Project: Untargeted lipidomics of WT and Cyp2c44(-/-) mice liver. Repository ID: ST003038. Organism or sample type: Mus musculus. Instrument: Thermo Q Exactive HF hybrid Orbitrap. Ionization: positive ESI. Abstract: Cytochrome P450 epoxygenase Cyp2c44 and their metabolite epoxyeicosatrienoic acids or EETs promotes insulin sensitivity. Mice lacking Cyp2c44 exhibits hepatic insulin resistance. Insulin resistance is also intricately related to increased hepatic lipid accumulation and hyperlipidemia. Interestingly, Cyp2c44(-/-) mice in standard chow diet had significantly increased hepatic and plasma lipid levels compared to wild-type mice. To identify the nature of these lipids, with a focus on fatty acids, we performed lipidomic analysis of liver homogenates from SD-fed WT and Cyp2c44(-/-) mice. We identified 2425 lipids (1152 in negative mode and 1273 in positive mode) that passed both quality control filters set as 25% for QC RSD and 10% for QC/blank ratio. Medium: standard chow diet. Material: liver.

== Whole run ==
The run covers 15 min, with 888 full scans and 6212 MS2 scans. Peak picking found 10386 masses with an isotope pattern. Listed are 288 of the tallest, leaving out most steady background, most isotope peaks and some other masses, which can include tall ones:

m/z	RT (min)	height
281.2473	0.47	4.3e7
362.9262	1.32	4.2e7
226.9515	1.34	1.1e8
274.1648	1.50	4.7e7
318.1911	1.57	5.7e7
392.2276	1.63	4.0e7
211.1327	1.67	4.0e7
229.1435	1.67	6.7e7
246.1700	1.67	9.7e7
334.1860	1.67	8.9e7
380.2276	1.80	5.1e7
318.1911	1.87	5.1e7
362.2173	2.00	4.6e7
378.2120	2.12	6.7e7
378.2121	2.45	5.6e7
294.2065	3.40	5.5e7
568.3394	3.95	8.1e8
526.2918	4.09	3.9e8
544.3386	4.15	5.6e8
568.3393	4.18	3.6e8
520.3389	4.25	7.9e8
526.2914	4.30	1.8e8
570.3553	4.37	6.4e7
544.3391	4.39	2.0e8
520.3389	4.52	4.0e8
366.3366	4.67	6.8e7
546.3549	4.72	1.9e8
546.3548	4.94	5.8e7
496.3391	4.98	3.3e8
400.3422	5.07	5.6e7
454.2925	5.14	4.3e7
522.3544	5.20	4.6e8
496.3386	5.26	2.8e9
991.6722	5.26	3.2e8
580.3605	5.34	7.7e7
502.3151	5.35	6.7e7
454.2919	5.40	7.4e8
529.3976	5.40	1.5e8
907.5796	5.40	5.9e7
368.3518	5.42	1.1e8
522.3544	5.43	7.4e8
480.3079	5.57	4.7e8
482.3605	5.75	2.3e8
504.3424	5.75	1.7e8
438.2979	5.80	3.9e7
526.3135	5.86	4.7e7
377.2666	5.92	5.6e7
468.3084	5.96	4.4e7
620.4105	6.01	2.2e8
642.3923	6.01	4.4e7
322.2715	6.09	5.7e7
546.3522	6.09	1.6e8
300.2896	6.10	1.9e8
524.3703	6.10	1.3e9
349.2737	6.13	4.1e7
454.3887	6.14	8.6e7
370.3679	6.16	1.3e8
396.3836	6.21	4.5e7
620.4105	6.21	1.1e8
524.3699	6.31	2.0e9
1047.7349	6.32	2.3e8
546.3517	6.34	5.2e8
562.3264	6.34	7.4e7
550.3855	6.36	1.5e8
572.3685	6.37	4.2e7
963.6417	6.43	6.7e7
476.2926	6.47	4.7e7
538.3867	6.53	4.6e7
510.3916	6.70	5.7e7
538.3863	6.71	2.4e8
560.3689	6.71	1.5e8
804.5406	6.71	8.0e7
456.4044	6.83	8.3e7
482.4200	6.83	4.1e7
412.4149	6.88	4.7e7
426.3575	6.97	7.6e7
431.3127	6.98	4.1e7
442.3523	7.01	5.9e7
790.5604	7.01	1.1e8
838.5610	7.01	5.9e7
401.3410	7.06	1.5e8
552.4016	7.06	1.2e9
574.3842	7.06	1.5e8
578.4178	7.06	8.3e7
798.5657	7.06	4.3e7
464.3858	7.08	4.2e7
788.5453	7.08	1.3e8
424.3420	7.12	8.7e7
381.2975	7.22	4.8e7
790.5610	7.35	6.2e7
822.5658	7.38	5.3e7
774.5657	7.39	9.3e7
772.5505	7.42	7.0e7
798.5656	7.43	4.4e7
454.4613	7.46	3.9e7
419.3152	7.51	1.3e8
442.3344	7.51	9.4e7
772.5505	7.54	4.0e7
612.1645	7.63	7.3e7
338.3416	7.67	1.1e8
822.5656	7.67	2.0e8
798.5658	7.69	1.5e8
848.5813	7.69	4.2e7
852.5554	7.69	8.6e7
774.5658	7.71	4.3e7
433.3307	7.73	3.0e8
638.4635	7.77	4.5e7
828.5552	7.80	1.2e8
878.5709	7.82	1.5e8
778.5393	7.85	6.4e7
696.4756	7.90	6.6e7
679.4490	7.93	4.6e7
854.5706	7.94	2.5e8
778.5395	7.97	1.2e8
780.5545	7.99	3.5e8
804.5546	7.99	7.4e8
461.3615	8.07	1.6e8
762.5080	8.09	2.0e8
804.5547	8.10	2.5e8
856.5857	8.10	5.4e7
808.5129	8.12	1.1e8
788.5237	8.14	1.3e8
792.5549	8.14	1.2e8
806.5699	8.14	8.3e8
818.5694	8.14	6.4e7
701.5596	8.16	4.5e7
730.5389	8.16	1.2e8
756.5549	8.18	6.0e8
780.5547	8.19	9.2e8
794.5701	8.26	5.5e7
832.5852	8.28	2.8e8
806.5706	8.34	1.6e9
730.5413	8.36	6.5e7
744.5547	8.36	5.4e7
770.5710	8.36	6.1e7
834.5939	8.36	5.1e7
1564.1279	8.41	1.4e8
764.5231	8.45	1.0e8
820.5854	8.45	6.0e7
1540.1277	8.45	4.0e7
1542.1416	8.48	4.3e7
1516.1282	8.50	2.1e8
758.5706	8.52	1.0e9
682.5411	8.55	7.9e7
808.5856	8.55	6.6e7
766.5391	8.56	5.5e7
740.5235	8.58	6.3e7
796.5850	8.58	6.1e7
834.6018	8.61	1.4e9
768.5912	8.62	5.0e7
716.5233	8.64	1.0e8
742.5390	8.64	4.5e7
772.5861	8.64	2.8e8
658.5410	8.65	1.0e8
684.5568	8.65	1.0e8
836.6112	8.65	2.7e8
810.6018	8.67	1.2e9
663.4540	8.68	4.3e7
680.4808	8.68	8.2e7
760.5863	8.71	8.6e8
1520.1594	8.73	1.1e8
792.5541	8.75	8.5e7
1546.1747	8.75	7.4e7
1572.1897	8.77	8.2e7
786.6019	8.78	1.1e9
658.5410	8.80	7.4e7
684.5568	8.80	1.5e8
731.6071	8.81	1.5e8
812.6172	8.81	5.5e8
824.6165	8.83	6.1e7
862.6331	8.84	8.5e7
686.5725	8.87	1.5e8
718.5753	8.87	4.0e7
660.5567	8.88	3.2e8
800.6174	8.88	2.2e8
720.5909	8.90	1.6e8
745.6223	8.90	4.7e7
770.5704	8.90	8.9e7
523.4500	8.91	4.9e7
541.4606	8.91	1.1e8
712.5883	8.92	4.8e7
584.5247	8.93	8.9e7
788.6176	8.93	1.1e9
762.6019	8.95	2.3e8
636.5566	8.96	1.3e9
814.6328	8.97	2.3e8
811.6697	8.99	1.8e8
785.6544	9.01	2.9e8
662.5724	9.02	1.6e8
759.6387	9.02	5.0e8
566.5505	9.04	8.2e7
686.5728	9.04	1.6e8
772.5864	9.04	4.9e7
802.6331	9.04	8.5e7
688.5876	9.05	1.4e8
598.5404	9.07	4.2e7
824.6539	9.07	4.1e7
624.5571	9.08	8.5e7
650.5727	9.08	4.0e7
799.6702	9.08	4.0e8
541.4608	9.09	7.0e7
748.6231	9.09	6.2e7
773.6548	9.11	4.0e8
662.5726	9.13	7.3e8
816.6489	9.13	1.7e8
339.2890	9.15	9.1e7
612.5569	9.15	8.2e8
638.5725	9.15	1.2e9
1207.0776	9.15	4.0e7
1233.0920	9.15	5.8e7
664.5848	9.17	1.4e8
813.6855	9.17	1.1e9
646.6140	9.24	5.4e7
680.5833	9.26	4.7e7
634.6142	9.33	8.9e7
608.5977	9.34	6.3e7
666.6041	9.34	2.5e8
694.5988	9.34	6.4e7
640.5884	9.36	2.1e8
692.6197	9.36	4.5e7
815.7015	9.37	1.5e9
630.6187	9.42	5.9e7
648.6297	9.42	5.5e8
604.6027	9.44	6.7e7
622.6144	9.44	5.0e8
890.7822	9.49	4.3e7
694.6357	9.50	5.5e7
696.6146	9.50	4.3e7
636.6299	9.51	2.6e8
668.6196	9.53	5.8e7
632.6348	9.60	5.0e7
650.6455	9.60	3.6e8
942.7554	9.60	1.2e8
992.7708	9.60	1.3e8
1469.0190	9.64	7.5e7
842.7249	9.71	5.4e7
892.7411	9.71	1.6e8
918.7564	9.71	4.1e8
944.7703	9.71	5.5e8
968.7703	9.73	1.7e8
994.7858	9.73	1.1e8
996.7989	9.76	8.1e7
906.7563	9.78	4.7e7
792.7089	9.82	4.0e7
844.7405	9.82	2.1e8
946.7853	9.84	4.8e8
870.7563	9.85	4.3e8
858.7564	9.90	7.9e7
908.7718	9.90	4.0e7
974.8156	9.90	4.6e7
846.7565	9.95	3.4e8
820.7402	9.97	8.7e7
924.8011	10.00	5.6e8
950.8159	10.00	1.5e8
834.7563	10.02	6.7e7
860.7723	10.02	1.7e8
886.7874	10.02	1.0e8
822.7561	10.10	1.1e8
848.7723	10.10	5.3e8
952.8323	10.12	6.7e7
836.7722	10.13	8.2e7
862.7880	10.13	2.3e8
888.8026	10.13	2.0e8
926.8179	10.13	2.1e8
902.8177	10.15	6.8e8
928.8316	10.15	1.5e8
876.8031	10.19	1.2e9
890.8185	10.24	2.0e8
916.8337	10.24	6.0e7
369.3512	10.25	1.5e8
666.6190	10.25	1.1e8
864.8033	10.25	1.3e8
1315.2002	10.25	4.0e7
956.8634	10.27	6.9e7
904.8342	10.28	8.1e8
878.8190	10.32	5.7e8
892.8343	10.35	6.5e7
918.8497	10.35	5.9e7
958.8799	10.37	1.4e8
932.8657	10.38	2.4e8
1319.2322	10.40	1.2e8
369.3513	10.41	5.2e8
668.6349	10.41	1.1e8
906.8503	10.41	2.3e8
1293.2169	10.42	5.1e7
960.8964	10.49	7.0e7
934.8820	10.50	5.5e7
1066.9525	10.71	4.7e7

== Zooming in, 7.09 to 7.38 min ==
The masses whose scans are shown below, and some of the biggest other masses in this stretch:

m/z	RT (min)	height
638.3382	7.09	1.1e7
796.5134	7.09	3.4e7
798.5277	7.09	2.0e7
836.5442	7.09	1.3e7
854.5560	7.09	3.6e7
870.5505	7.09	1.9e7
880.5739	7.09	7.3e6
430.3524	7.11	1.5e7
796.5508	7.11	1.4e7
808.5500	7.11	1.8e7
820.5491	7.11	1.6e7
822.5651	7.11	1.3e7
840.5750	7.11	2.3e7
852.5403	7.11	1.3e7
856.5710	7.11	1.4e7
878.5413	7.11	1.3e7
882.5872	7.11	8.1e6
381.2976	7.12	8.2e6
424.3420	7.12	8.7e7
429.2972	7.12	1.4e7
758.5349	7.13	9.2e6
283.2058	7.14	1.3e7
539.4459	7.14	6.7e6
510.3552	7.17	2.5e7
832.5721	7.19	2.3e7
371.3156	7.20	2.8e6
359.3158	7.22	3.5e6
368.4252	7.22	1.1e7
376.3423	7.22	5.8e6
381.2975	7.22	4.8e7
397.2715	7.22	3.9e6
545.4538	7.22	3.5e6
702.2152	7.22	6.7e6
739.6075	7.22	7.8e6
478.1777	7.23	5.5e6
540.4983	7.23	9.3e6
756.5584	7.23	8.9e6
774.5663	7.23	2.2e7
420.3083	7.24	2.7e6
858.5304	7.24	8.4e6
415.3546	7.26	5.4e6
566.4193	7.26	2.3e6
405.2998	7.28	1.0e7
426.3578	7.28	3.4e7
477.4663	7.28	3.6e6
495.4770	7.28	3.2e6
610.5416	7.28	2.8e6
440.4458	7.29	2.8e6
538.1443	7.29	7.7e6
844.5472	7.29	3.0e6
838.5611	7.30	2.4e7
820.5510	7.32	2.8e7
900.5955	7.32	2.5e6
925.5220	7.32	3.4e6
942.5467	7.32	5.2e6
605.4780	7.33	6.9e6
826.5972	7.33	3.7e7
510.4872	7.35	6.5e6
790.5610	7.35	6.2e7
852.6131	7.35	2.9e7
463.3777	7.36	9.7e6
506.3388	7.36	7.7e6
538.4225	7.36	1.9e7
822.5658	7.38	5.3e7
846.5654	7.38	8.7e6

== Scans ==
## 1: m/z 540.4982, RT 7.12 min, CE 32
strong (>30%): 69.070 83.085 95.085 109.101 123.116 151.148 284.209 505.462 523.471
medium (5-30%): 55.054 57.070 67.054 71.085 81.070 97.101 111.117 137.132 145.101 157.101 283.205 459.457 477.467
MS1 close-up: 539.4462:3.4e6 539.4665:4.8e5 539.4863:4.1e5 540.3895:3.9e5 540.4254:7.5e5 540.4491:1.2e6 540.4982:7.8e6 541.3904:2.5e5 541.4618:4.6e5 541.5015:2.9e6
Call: Likely formula C33H62O4 ([M+NH4]+, ion C33H66NO4+). Confidence 0.97.
Peak assignments:
  523.471: C33H63O4+ (NH3 lost)
  505.462: C33H61O3+ (H2O + NH3 lost)
  477.467: C32H61O2+ (CH5NO2 lost)
  459.457: C32H59O+
  157.101: C12H13+
  151.148: C11H19+
  145.101: C11H13+
  137.132: C10H17+
  111.117: C8H15+
  109.101: C8H13+
  97.101: C7H13+
  95.085: C7H11+
  83.085: C6H11+
  81.070: C6H9+
  71.085: C5H11+
  69.070: C5H9+
  67.054: C5H7+
  57.070: C4H9+
  55.054: C4H7+

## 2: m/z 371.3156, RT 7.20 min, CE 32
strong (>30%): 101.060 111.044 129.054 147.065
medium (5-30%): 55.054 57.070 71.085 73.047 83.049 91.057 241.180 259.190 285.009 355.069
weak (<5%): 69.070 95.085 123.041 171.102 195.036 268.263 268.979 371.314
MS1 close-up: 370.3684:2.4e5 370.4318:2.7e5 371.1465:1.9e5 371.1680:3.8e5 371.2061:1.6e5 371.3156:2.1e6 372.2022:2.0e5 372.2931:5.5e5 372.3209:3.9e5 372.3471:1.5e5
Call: Level 3: C22H42O4 | [M+H]+ | Di(2-ethylhexyl) adipate or isomer | CCCCC(CC)COC(=O)CCCCC(=O)OCC(CC)CCCC.
Peak assignments:
  371.314: precursor
  259.190: C14H27O4+
  241.180: C14H25O3+
  147.065: C6H11O4+
  129.054: C6H9O3+
  111.044: C6H7O2+
  101.060: C5H9O2+
  83.049: C5H7O+
  71.085: C5H11+
  57.070: C4H9+
  55.054: C4H7+

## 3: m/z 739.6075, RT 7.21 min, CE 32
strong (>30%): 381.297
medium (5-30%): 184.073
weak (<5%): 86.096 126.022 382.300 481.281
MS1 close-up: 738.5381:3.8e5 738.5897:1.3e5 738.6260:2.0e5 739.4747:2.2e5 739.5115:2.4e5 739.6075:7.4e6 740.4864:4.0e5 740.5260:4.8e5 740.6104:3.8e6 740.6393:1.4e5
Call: The ion is C42H84NaO8+. Confidence 0.96.

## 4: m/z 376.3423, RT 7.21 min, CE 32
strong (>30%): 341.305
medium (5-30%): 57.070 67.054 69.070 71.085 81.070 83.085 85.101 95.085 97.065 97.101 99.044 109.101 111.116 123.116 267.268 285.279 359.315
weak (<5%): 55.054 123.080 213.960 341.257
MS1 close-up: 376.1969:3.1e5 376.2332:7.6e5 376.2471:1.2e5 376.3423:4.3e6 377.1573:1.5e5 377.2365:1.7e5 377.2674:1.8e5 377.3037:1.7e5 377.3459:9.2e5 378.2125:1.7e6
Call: C21H42O4, [M+NH4]+: MG 18:0 or an isomer (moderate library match).
Peak assignments:
  341.305: C21H41O3+ (H2O + NH3 lost)
  285.279: C18H37O2+ (C3H9NO2 lost)
  267.268: C18H35O+
  111.116: C8H15+
  109.101: C8H13+
  97.101: C7H13+
  95.085: C7H11+
  85.101: C6H13+
  83.085: C6H11+
  81.070: C6H9+
  71.085: C5H11+

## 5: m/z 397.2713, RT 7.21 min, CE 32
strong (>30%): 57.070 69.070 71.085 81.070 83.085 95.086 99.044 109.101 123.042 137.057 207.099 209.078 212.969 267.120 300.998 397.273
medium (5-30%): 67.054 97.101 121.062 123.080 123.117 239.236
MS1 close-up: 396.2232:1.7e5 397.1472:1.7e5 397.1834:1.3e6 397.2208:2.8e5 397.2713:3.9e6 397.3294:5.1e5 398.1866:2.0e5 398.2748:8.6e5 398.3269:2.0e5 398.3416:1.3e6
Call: Elutes with scan 4, and together they fit one molecule, C21H42O4, as [M+NH4]+ there and [M+K]+ here. That would make the ion C21H42KO4+.
Peak assignments:
  397.273: precursor
  239.236: C16H31O+
  109.101: C8H13+
  99.044: C5H7O2+
  97.101: C7H13+
  95.086: C7H11+
  83.085: C6H11+
  81.070: C6H9+
  71.085: C5H11+
  69.070: C5H9+
  67.054: C5H7+
  57.070: C4H9+

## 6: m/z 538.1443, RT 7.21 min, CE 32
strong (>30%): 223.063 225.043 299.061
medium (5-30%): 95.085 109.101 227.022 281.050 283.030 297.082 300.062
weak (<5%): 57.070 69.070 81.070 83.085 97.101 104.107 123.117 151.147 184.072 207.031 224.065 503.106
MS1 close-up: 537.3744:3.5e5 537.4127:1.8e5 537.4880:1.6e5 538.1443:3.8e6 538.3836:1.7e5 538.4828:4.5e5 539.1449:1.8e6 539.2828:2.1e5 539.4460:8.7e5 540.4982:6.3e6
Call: Small ions: 109.101 C8H13+, 95.085 C7H11+.

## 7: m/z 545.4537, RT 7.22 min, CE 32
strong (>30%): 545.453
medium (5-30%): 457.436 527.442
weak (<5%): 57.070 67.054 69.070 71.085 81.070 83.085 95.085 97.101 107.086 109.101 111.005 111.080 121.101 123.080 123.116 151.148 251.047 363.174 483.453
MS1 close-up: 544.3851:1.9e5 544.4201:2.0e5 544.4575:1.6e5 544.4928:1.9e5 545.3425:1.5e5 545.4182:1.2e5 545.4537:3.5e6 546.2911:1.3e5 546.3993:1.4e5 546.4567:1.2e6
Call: Appears at about the same time as scan 1, and together they fit one molecule, C33H62O4, as [M+NH4]+ there and [M+Na]+ here. The ion is then C33H62NaO4+.
Peak assignments:
  545.453: precursor
  527.442: C33H60NaO3+ (H2O lost)
  483.453: C32H60NaO+ (CH2O3 lost)
  457.436: C30H58NaO+ (C3H4O3 lost)
  151.148: C11H19+
  111.080: C7H11O+
  111.005: C3H4NaO3+
  109.101: C8H13+
  107.086: C8H11+
  97.101: C7H13+
  95.085: C7H11+
  83.085: C6H11+
  81.070: C6H9+
  71.085: C5H11+
  69.070: C5H9+
  67.054: C5H7+
  57.070: C4H9+

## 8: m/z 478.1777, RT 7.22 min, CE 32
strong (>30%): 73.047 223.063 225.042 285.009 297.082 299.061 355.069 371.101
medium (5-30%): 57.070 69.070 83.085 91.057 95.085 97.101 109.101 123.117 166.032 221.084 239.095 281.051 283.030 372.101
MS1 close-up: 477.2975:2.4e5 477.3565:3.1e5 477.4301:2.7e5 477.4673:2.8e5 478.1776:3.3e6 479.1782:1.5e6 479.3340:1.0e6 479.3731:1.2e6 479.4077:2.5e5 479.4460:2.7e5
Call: Small ions: 109.101 C8H13+, 97.101 C7H13+, 95.085 C7H11+, 83.085 C6H11+, 69.070 C5H9+, 57.070 C4H9+.

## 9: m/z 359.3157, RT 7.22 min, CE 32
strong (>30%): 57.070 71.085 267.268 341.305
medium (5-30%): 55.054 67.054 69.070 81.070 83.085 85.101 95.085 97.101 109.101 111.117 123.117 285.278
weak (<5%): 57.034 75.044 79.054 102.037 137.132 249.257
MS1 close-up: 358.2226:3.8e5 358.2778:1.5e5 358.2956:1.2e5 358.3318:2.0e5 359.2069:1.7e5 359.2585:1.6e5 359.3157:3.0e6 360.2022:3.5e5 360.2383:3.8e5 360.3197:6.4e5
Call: Comes out with scan 4, and together they fit one molecule, C21H42O4, as [M+NH4]+ there and [M+H]+ here. So this ion is probably C21H43O4+.
Peak assignments:
  341.305: C21H41O3+ (H2O lost)
  285.278: C18H37O2+ (C3H6O2 lost)
  267.268: C18H35O+ (C3H8O3 lost)
  137.132: C10H17+
  111.117: C8H15+
  109.101: C8H13+
  97.101: C7H13+
  95.085: C7H11+
  85.101: C6H13+
  83.085: C6H11+
  81.070: C6H9+
  71.085: C5H11+
  69.070: C5H9+
  67.054: C5H7+
  57.070: C4H9+
  57.034: C3H5O+
  55.054: C4H7+

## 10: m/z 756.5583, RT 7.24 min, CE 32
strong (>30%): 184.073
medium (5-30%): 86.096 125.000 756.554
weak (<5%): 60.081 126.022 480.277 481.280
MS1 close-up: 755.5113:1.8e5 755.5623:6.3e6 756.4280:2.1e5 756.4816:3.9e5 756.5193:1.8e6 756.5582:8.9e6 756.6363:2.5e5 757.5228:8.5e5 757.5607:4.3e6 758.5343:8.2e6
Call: PC 34:3, C42H78NO8P, [M+H]+; phosphatidylcholine by its class-specific fragments.
Peak assignments:
  756.554: precursor
  184.073: C5H15NO4P+
  125.000: C2H6O4P+
  86.096: C5H12N+
  60.081: C3H10N+

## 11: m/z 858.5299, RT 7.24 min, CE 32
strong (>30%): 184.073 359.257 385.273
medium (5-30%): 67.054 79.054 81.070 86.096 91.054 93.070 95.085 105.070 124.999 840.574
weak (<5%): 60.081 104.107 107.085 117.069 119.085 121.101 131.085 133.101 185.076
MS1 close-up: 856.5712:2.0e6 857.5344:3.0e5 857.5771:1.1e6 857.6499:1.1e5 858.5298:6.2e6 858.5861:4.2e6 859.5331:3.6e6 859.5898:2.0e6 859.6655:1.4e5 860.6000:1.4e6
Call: Likely formula C48H76NO10P ([M+H]+, ion C48H77NO10P+). Confidence 0.96.
Peak assignments:
  359.257: C23H35O3+
  184.073: C5H15NO4P+
  131.085: C10H11+
  124.999: C2H6O4P+
  119.085: C9H11+
  105.070: C8H9+
  95.085: C7H11+
  93.070: C7H9+
  91.054: C7H7+
  86.096: C5H12N+
  81.070: C6H9+
  79.054: C6H7+
  67.054: C5H7+
  60.081: C3H10N+

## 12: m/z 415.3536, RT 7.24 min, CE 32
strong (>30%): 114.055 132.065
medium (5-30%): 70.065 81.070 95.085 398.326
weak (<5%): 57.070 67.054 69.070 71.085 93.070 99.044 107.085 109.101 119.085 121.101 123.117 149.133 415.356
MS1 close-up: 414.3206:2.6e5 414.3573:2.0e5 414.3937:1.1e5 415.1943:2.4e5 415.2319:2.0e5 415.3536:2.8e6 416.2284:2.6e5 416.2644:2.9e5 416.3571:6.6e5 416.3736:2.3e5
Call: Likely formula C23H43NO4 ([M+NH4]+, ion C23H47N2O4+). Confidence 0.73.
Peak assignments:
  415.356: precursor
  398.326: C23H44NO4+ (NH3 lost)
  132.065: C5H10NO3+
  114.055: C5H8NO2+
  109.101: C8H13+
  95.085: C7H11+
  81.070: C6H9+
  70.065: C4H8N+

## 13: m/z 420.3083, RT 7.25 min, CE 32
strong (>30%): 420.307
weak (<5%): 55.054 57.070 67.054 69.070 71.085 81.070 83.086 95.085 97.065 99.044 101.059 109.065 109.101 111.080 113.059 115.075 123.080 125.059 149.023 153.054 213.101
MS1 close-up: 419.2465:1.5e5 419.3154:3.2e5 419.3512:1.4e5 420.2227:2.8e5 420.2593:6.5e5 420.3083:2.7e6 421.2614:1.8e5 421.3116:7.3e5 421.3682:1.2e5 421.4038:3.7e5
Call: Likely formula C23H43NO4 ([M+Na]+, ion C23H43NNaO4+). This ion alone may not settle the call. Confidence 0.79.
Peak assignments:
  420.307: precursor
  153.054: C8H9O3+
  125.059: C7H9O2+
  115.075: C6H11O2+
  113.059: C6H9O2+
  111.080: C7H11O+
  109.101: C8H13+
  109.065: C7H9O+
  101.059: C5H9O2+
  99.044: C5H7O2+
  97.065: C6H9O+
  95.085: C7H11+
  83.086: C6H11+
  81.070: C6H9+
  71.085: C5H11+
  69.070: C5H9+
  67.054: C5H7+
  57.070: C4H9+
  55.054: C4H7+

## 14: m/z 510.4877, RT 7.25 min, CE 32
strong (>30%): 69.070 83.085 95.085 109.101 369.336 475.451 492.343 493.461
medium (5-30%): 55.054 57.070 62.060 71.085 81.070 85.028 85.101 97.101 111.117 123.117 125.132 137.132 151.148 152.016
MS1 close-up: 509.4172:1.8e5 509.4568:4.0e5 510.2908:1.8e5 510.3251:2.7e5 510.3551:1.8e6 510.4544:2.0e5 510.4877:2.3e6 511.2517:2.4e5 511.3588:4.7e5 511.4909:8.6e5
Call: The ion is C32H64NO3+. Confidence 0.92.
Peak assignments:
  493.461: C32H61O3+ (NH3 lost)
  475.451: C32H59O2+ (H2O + NH3 lost)
  369.336: C23H45O3+
  151.148: C11H19+
  137.132: C10H17+
  125.132: C9H17+
  111.117: C8H15+
  109.101: C8H13+
  97.101: C7H13+
  95.085: C7H11+
  85.101: C6H13+
  85.028: C4H5O2+
  83.085: C6H11+
  81.070: C6H9+
  71.085: C5H11+
  69.070: C5H9+
  57.070: C4H9+
  55.054: C4H7+

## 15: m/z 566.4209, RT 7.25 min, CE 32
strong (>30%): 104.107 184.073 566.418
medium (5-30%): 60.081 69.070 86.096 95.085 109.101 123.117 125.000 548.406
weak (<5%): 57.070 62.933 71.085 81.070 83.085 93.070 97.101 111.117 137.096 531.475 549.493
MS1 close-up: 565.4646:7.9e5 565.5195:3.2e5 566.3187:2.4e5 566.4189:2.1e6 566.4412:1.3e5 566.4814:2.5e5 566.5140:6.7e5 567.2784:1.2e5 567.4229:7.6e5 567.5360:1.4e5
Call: [M+H]+ of LPC 21:0, C29H60NO7P (rule-based lipid annotation).
Peak assignments:
  566.418: precursor
  548.406: C29H59NO6P+ (H2O lost)
  184.073: C5H15NO4P+
  137.096: C9H13O+
  125.000: C2H6O4P+
  109.101: C8H13+
  104.107: C5H14NO+
  95.085: C7H11+
  86.096: C5H12N+
  83.085: C6H11+
  81.070: C6H9+
  69.070: C5H9+
  60.081: C3H10N+

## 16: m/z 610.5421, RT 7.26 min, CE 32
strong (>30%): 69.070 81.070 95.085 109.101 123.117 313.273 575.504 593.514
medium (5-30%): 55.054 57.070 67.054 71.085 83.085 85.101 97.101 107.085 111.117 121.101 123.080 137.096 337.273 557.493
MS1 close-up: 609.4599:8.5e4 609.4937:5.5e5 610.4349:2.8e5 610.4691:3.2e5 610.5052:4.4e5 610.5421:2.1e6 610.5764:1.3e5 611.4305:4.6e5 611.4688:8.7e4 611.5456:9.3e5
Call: Lipid: DG 16:0_18:2 (C37H68O5, [M+NH4]+).
Peak assignments:
  593.514: C37H69O5+ (NH3 lost)
  575.504: C37H67O4+ (H2O + NH3 lost)
  557.493: C37H65O3+ (2 H2O + NH3 lost)
  337.273: C21H37O3+
  313.273: C19H37O3+
  137.096: C9H13O+
  111.117: C8H15+
  109.101: C8H13+
  107.085: C8H11+
  97.101: C7H13+
  95.085: C7H11+
  85.101: C6H13+
  83.085: C6H11+
  81.070: C6H9+
  71.085: C5H11+
  69.070: C5H9+
  67.054: C5H7+
  57.070: C4H9+
  55.054: C4H7+

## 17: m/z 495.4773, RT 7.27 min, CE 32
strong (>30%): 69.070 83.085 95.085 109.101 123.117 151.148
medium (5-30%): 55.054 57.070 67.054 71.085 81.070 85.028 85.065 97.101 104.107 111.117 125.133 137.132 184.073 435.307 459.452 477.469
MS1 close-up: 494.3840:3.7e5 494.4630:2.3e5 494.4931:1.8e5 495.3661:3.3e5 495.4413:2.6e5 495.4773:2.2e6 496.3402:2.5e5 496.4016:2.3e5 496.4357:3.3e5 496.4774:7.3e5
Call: Best ion formula, uncertain: C32H63O3+. This ion alone may not settle the call. Confidence 0.86.
Peak assignments:
  459.452: C32H59O+ (2 H2O lost)
  151.148: C11H19+
  137.132: C10H17+
  125.133: C9H17+
  111.117: C8H15+
  109.101: C8H13+
  97.101: C7H13+
  95.085: C7H11+
  85.065: C5H9O+
  85.028: C4H5O2+
  83.085: C6H11+
  81.070: C6H9+
  71.085: C5H11+
  69.070: C5H9+
  67.054: C5H7+
  57.070: C4H9+
  55.054: C4H7+

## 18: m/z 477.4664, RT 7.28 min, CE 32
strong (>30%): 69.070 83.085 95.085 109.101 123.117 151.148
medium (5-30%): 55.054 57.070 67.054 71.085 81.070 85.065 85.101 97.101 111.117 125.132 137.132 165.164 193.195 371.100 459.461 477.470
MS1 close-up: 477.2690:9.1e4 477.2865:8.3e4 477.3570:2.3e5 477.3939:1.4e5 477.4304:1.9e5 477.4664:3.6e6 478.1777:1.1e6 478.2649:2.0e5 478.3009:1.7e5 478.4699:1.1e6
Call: Comes out with scan 1, whose fragments include this mass, so it may be a piece formed before the scan. Without that clue: The ion is C32H61O2+. Confidence 0.92.
Peak assignments:
  477.470: precursor
  193.195: C14H25+
  165.164: C12H21+
  151.148: C11H19+
  137.132: C10H17+
  125.132: C9H17+
  111.117: C8H15+
  109.101: C8H13+
  97.101: C7H13+
  95.085: C7H11+
  85.101: C6H13+
  85.065: C5H9O+
  83.085: C6H11+
  81.070: C6H9+
  71.085: C5H11+
  69.070: C5H9+
  67.054: C5H7+
  57.070: C4H9+
  55.054: C4H7+

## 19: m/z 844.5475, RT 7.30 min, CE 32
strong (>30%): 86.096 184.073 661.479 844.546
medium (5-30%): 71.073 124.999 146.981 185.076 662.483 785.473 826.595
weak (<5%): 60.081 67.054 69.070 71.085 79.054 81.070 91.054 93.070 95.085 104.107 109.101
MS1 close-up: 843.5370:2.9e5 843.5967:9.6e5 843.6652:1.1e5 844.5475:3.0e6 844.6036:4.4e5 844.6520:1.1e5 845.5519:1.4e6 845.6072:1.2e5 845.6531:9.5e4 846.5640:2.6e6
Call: Best ion formula, uncertain: C46H80NNaO9P+. Confidence 0.64.
Peak assignments:
  844.546: precursor
  785.473: C43H71NaO9P+ (C3H9N lost)
  146.981: C2H5NaO4P+
  86.096: C5H12N+
  60.081: C3H10N+

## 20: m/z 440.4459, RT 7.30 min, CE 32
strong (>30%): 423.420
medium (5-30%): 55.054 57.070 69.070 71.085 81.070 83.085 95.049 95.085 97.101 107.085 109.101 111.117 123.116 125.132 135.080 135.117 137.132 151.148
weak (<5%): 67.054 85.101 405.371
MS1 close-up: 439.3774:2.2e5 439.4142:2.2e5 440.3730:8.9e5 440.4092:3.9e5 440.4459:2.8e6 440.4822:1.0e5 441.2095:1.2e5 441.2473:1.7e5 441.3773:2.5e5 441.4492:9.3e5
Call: The ion is C28H58NO2+. Confidence 0.91.
Peak assignments:
  423.420: C28H55O2+ (NH3 lost)
  151.148: C11H19+
  137.132: C10H17+
  135.117: C10H15+
  125.132: C9H17+
  111.117: C8H15+
  109.101: C8H13+
  107.085: C8H11+
  97.101: C7H13+
  95.085: C7H11+
  95.049: C6H7O+
  85.101: C6H13+
  83.085: C6H11+
  81.070: C6H9+
  71.085: C5H11+
  69.070: C5H9+
  67.054: C5H7+
  57.070: C4H9+
  55.054: C4H7+

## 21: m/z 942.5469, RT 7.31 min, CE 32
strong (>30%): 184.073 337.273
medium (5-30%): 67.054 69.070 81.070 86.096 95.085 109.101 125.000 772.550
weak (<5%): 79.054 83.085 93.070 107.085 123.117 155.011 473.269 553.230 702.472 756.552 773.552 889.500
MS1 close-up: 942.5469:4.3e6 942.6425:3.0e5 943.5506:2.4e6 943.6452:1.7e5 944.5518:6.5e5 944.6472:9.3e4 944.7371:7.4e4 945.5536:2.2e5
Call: Small ions: 109.101 C8H13+, 95.085 C7H11+, 86.096 C5H12N+, 81.070 C6H9+, 69.070 C5H9+, 67.054 C5H7+.

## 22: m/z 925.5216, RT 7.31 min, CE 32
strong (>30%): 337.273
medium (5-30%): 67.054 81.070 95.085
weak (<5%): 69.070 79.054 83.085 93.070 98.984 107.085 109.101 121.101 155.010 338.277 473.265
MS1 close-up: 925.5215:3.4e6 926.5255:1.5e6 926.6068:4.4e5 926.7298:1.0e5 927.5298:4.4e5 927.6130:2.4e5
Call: Tentatively CCCCCC=CCC=CCCCCCCCC(=O)OCC(O)COP(=O)(O)OCC(O)COP(=O)(O)OCC(O)COC(=O)CCCCCCCC=CCC=CCCCCC or a related isomer (C45H82O15P2, [M+H]+). Confidence 0.69.
Peak assignments:
  337.273: C21H37O3+
  95.085: C7H11+
  81.070: C6H9+
  69.070: C5H9+
  67.054: C5H7+

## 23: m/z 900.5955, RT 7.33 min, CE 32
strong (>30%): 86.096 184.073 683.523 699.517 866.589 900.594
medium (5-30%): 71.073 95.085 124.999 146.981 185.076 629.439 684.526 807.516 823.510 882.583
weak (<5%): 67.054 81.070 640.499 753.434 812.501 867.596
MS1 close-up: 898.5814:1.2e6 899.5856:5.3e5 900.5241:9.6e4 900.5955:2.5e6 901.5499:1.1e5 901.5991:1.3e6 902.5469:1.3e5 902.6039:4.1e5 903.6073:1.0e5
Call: Mass differences fit H2O to 882.583. Small ions: 95.085 C7H11+, 86.096 C5H12N+.

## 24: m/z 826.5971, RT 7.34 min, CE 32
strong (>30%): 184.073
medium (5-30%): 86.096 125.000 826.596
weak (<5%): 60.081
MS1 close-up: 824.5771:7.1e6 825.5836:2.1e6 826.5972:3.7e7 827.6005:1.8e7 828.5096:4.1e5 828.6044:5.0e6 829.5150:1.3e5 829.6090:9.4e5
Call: Likely formula C46H84NO9P ([M+H]+, ion C46H85NO9P+). Confidence 0.87.
Peak assignments:
  826.596: precursor
  184.073: C5H15NO4P+
  125.000: C2H6O4P+
  86.096: C5H12N+
  60.081: C3H10N+

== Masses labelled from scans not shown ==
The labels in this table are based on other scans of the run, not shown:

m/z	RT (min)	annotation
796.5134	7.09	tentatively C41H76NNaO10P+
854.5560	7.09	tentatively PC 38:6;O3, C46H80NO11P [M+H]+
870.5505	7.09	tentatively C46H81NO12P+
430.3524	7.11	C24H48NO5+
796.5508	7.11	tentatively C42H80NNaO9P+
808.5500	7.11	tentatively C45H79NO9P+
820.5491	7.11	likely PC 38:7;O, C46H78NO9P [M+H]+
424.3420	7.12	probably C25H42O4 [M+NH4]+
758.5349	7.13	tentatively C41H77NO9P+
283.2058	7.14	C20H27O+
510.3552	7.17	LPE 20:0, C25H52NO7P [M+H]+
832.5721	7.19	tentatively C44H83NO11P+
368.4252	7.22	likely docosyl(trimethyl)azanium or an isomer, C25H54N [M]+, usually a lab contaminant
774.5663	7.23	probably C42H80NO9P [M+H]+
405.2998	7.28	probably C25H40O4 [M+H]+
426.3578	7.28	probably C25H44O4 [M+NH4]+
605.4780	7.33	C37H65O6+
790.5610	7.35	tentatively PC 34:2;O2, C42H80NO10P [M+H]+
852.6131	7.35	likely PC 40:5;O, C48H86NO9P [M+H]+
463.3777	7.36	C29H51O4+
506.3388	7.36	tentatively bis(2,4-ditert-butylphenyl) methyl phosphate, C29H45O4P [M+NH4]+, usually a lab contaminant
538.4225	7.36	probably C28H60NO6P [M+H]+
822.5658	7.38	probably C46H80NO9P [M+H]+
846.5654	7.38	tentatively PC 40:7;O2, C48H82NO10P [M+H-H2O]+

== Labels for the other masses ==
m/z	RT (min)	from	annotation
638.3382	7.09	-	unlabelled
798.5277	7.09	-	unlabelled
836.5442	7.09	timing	probably [M+H-H2O]+ of the molecule that gives 854.5560 (tentatively PC 38:6;O3)
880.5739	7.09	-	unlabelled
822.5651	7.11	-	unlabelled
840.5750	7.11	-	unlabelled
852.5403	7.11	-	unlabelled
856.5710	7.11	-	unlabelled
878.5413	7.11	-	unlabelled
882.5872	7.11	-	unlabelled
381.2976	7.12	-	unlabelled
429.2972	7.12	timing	probably [M+Na]+ of the molecule that gives 424.3420 (C25H42O4)
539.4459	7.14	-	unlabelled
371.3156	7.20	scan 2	tentatively Di(2-ethylhexyl) adipate or an isomer, C22H42O4 [M+H]+, usually a lab contaminant
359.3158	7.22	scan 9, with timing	probably [M+H]+ of the molecule that gives 376.3423 (tentatively MG 18:0 or an isomer)
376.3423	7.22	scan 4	tentatively MG 18:0 or an isomer, C21H42O4 [M+NH4]+
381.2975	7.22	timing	probably [M+Na]+ of the molecule that gives 376.3423 (tentatively MG 18:0 or an isomer)
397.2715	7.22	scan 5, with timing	probably [M+K]+ of the molecule that gives 376.3423 (tentatively MG 18:0 or an isomer)
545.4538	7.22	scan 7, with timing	probably [M+Na]+ of the molecule that gives 540.4983 (C33H62O4)
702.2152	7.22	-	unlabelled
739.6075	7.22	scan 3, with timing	probably [2M+Na]+ of the molecule that gives 376.3423 (tentatively MG 18:0 or an isomer)
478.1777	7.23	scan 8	unlabelled
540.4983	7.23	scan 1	probably C33H62O4 [M+NH4]+
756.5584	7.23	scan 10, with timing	PC 34:3, C42H78NO8P [M+H]+, though it may just be [M+H-H2O]+ of the molecule that gives 774.5663 (C42H80NO9P)
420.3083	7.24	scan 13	probably C23H43NO4 [M+Na]+
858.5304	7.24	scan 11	probably C48H76NO10P [M+H]+
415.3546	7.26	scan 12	probably C23H43NO4 [M+NH4]+
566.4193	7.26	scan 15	LPC 21:0, C29H60NO7P [M+H]+
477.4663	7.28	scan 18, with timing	C32H61O2+, probably an in-source fragment of the molecule that gives 540.4983 (C33H62O4)
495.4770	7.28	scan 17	tentatively C32H63O3+
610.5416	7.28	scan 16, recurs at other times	DG 16:0_18:2, C37H68O5 [M+NH4]+ (perhaps background, or a peak's tail)
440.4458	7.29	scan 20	C28H58NO2+
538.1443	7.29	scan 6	unlabelled
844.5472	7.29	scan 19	tentatively C46H80NNaO9P+
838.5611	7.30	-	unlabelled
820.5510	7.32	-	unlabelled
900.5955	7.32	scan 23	unlabelled
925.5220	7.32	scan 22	tentatively CCCCCC=CCC=CCCCCCCCC(=O)OCC(O)COP(=O)(O)OCC(O)COP(=O)(O)OCC(O)COC(=O)CCCCCCCC=CCC=CCCCCC or an isomer, C45H82O15P2 [M+H]+
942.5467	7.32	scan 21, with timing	probably [M+NH4]+ of the molecule that gives 925.5220 (C45H82O15P2)
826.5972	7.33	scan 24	probably C46H84NO9P [M+H]+
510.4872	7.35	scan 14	C32H64NO3+

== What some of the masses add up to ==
- At 7.09 min, 2 masses probably come from one molecule, tentatively PC 38:6;O3 (C46H80NO11P): 854.5560 [M+H]+ and 836.5442 [M+H-H2O]+.
- At 7.12 min, 2 masses probably come from one molecule, C25H42O4: 424.3420 [M+NH4]+ and 429.2972 [M+Na]+.
- At 7.22 min, 5 masses probably come from one molecule, tentatively MG 18:0 or an isomer (C21H42O4): 376.3423 [M+NH4]+, 359.3158 [M+H]+, 381.2975 [M+Na]+, 397.2715 [M+K]+ and 739.6075 [2M+Na]+.
- At 7.23 min, 3 masses probably come from one molecule, C33H62O4: 540.4983 [M+NH4]+, 545.4538 [M+Na]+ and 477.4663 fragment.
- At 7.32 min, 2 masses probably come from one molecule, tentatively CCCCCC=CCC=CCCCCCCCC(=O)OCC(O)COP(=O)(O)OCC(O)COP(=O)(O)OCC(O)COC(=O)CCCCCCCC=CCC=CCCCCC or an isomer (C45H82O15P2): 925.5220 [M+H]+ and 942.5467 [M+NH4]+.